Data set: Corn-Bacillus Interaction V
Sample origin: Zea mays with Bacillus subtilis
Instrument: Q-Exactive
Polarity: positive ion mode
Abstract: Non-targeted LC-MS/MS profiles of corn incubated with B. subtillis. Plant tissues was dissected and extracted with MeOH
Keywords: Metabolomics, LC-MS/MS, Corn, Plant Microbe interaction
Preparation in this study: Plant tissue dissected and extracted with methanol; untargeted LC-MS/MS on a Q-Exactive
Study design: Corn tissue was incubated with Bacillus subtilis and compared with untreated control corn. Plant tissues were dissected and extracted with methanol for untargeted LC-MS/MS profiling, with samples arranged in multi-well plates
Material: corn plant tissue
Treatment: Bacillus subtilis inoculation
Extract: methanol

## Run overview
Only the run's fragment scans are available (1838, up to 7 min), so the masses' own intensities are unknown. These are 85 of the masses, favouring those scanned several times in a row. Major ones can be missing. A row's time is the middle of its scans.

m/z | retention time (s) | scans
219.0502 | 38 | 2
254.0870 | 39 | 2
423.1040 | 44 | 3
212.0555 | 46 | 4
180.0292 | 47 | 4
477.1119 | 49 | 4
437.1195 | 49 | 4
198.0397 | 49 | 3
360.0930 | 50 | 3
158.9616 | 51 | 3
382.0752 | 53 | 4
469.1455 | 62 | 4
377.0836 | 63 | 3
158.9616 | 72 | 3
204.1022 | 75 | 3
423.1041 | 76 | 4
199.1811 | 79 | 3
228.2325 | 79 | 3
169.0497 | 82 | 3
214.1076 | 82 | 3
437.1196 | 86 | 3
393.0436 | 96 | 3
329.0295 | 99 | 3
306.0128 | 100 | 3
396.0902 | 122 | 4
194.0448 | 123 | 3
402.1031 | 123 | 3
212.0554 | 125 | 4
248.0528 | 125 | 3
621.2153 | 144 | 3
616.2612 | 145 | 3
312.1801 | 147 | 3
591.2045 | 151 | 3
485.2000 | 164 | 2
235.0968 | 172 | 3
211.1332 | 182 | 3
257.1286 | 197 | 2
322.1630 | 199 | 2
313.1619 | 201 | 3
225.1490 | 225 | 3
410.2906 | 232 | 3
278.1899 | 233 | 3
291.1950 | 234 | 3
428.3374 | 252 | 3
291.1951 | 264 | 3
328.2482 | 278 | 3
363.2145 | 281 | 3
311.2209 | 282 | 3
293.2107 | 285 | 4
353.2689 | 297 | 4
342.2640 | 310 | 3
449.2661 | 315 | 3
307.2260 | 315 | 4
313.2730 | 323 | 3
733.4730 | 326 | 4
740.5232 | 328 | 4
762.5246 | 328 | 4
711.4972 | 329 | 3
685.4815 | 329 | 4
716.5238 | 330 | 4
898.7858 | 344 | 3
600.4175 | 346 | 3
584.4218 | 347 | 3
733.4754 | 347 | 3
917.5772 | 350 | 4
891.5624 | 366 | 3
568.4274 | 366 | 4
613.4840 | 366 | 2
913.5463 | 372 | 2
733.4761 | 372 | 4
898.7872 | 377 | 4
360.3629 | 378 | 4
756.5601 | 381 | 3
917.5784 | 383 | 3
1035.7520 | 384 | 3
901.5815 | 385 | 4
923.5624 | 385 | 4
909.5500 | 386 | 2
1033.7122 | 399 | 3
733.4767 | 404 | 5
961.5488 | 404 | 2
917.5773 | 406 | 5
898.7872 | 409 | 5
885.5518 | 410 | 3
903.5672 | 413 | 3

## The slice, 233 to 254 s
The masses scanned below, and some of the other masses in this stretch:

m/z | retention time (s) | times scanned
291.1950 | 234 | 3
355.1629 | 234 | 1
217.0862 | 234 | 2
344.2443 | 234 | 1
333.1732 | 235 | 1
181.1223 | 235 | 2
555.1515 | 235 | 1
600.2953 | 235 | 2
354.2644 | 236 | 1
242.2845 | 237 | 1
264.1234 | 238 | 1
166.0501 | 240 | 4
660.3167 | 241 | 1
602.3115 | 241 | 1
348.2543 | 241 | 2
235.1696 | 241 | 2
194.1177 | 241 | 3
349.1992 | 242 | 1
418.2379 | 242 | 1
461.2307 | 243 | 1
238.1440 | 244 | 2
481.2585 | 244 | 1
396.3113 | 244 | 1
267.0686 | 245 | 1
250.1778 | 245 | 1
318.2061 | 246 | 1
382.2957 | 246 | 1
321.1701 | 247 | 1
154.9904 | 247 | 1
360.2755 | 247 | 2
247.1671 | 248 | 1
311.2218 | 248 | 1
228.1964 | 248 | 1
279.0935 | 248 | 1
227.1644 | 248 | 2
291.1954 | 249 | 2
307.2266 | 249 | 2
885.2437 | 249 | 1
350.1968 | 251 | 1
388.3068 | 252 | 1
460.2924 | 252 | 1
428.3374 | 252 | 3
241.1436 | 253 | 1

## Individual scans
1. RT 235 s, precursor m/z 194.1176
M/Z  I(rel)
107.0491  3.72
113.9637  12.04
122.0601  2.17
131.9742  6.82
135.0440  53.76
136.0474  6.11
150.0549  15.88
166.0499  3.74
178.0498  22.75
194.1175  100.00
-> Likely formula C11H15NO2 ([M+H]+, ion C11H16NO2+).
Peak formulas, by exact mass:
- 107.0491 C7H7O+
- 122.0601 C7H8NO+
- 135.0440 C8H7O2+
- 150.0549 C8H8NO2+
- 194.1175 precursor

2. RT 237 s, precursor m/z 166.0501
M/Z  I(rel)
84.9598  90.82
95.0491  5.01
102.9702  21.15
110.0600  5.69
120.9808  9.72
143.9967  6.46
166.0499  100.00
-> Probably not a sample metabolite as such: calcium adduct ion, CaC2H12N3O3+.

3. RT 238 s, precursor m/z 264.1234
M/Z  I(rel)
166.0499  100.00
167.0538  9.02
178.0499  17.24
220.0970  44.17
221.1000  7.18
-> Likely formula C14H17NO4 ([M+H]+, ion C14H18NO4+).
Peak formulas, by exact mass:
- 166.0499 C8H8NO3+
- 178.0499 C9H8NO3+
- 220.0970 C12H14NO3+

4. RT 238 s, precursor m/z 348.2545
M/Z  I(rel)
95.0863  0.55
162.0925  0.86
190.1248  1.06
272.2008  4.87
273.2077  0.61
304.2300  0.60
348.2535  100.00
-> Tentative composition C21H34NO3+. This scan alone may not settle the call.
Peak formulas, by exact mass:
- 95.0863 C7H11+
- 272.2008 C18H26NO+
- 273.2077 C18H27NO+•
- 348.2535 precursor

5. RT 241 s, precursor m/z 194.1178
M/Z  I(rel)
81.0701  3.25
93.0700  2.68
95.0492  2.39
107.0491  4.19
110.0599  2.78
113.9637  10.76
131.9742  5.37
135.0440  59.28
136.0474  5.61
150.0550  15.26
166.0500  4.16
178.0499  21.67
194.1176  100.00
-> Likely formula C11H15NO2 ([M+H]+, ion C11H16NO2+).
Peak formulas, by exact mass:
- 81.0701 C6H9+
- 93.0700 C7H9+
- 95.0492 C6H7O+
- 107.0491 C7H7O+
- 110.0599 C6H8NO+
- 135.0440 C8H7O2+
- 150.0550 C8H8NO2+
- 194.1176 precursor

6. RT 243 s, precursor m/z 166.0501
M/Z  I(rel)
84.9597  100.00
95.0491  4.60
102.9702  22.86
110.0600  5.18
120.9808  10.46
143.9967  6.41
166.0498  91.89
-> Probably not a sample metabolite as such: calcium adduct ion, CaC2H12N3O3+.

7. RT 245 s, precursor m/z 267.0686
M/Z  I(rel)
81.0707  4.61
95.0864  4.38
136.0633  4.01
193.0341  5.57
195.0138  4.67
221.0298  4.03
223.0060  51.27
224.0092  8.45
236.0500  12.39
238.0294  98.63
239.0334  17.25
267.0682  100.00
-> Candidate ion formulas, none certain: C13H15O4S+, score 0.60. The first would be C13H14O4S as [M+H]+. Assuming C13H15O4S+: assigned ions: 223.0060 C10H7O4S+, 95.0864 C7H11+, 81.0707 C6H9+.

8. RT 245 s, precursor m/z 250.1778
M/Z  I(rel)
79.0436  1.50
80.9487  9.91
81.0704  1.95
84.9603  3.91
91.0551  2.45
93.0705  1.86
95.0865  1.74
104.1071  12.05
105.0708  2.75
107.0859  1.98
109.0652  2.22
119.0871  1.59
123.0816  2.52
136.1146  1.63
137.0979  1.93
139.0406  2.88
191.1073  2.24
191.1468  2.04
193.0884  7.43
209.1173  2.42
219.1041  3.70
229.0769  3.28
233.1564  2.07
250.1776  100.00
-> The ion is C13H25NNaO2+. Another ion of the same compound would help confirm this.

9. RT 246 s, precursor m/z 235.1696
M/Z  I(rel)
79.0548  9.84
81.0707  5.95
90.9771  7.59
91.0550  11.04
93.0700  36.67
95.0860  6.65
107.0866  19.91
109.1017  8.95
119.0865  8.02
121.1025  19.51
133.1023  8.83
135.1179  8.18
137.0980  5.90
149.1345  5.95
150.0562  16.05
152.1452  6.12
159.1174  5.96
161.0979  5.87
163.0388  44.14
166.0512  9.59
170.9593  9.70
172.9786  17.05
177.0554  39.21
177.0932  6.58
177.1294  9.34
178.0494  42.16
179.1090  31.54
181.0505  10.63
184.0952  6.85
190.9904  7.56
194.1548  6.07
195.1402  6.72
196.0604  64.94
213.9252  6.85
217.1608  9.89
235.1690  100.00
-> Tentative composition C15H23O2+. Some main peaks are unassigned, so the spectrum may be mixed.

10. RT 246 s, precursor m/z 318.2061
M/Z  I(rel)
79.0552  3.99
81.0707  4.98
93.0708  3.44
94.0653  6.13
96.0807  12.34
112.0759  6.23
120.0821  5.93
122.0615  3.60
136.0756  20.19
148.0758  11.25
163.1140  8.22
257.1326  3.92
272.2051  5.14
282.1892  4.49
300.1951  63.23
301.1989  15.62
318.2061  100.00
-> The ion is C19H28NO3+.
Peak formulas, by exact mass:
- 79.0552 C6H7+
- 81.0707 C6H9+
- 93.0708 C7H9+
- 94.0653 C6H8N+
- 96.0807 C6H10N+
- 112.0759 C6H10NO+
- 136.0756 C8H10NO+
- 148.0758 C9H10NO+
- 300.1951 C19H26NO2+
- 318.2061 precursor

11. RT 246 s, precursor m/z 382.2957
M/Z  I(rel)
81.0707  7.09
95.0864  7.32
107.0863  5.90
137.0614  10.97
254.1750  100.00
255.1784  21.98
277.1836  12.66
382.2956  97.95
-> Tentative composition C22H40NO4+. This scan alone may not settle the call.
Peak formulas, by exact mass:
- 81.0707 C6H9+
- 95.0864 C7H11+
- 107.0863 C8H11+
- 254.1750 C14H24NO3+
- 382.2956 precursor

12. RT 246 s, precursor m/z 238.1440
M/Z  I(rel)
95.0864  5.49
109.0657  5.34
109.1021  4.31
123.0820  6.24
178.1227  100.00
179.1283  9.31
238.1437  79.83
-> The ion is C13H20NO3+. This scan alone may not settle the call.
Peak formulas, by exact mass:
- 95.0864 C7H11+
- 109.0657 C7H9O+
- 109.1021 C8H13+
- 178.1227 C11H16NO+
- 238.1437 precursor

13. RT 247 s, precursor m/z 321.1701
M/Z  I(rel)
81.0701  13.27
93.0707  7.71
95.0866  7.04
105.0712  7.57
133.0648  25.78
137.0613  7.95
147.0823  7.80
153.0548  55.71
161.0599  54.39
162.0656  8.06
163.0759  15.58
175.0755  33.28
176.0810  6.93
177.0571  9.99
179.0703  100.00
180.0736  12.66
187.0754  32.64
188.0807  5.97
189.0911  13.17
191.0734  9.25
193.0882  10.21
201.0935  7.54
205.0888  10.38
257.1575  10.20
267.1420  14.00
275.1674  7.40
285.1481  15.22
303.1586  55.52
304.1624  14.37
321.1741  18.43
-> Likely formula C18H24O5 ([M+H]+, ion C18H25O5+).
Peak formulas, by exact mass:
- 81.0701 C6H9+
- 93.0707 C7H9+
- 133.0648 C9H9O+
- 153.0548 C8H9O3+
- 161.0599 C10H9O2+
- 163.0759 C10H11O2+
- 175.0755 C11H11O2+
- 179.0703 C10H11O3+
- 187.0754 C12H11O2+
- 189.0911 C12H13O2+
- 285.1481 C18H21O3+
- 303.1586 C18H23O4+

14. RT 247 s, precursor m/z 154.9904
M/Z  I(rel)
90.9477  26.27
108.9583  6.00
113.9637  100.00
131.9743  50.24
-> Likely inorganic or metal-containing ion.

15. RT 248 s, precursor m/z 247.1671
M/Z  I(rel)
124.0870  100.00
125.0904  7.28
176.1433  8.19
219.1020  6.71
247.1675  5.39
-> Tentative composition C12H19N6+. This scan alone may not settle the call.
Peak formulas, by exact mass:
- 124.0870 C6H10N3+
- 247.1675 precursor

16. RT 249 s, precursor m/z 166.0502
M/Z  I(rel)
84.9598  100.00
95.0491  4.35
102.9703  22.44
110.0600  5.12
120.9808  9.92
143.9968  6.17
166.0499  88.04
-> Probably not a sample metabolite as such: calcium adduct ion, CaC2H12N3O3+.

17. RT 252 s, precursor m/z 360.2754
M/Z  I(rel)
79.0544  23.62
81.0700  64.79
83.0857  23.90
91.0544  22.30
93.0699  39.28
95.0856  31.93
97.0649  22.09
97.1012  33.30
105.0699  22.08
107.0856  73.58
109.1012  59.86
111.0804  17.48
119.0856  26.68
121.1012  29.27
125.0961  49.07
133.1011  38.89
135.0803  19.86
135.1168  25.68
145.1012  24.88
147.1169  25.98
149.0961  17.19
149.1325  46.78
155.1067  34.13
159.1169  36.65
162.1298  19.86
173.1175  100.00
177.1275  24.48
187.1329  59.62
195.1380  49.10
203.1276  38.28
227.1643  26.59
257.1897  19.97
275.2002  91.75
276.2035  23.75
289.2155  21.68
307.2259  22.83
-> Likely formula C19H34O5 ([M+NH4]+, ion C19H38NO5+).
Peak formulas, by exact mass:
- 79.0544 C6H7+
- 81.0700 C6H9+
- 83.0857 C6H11+
- 91.0544 C7H7+
- 93.0699 C7H9+
- 95.0856 C7H11+
- 97.0649 C6H9O+
- 97.1012 C7H13+
- 105.0699 C8H9+
- 107.0856 C8H11+
- 109.1012 C8H13+
- 111.0804 C7H11O+
- 119.0856 C9H11+
- 121.1012 C9H13+
- 125.0961 C8H13O+
- 133.1011 C10H13+
- 135.0803 C9H11O+
- 135.1168 C10H15+
- 145.1012 C11H13+
- 147.1169 C11H15+
- 149.0961 C10H13O+
- 149.1325 C11H17+
- 155.1067 C9H15O2+
- 159.1169 C12H15+
- 173.1175 C9H17O3+
- 177.1275 C12H17O+
- 187.1329 C10H19O3+
- 195.1380 C12H19O2+
- 203.1276 C10H19O4+
- 227.1643 C13H23O3+
- 257.1897 C18H25O+
- 275.2002 C18H27O2+
- 289.2155 C19H29O2+
- 307.2259 C19H31O3+

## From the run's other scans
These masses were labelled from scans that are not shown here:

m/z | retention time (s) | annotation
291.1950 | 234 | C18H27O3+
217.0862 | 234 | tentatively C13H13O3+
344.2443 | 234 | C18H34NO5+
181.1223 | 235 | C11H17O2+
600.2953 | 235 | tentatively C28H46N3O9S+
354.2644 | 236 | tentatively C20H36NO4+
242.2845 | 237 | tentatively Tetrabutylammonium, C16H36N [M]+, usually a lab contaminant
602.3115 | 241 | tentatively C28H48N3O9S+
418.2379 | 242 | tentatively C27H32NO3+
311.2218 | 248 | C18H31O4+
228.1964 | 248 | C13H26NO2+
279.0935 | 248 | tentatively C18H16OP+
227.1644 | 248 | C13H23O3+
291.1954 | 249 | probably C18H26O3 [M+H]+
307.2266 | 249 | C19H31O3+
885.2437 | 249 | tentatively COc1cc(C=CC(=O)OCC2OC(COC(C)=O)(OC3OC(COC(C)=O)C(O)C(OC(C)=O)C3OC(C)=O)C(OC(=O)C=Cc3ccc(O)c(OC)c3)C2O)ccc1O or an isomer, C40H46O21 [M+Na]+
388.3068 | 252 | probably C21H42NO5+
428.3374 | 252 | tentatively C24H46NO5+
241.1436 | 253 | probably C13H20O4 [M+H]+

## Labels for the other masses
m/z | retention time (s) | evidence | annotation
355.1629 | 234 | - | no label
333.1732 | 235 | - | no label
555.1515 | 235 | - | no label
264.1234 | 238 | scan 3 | probably C14H17NO4 [M+H]+
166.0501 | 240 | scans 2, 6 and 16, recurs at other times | probably a calcium adduct ion (perhaps background, or a peak's tail)
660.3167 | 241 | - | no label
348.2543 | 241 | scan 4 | tentatively C21H34NO3+
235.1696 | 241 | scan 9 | tentatively C15H23O2+ (the spectrum may be mixed)
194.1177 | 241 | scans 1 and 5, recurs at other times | probably C11H15NO2 [M+H]+ (perhaps background, or a peak's tail)
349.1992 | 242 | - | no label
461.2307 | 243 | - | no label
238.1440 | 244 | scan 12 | probably C13H20NO3+
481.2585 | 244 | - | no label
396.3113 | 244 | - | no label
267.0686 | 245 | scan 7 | no label
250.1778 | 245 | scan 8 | probably C13H25NNaO2+
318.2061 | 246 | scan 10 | C19H28NO3+
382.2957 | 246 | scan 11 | tentatively C22H40NO4+
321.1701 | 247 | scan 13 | probably C18H24O5 [M+H]+
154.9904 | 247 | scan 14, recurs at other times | probably an inorganic or metal-containing ion (perhaps background, or a peak's tail)
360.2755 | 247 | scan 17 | probably C19H34O5 [M+NH4]+
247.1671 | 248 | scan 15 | tentatively C12H19N6+
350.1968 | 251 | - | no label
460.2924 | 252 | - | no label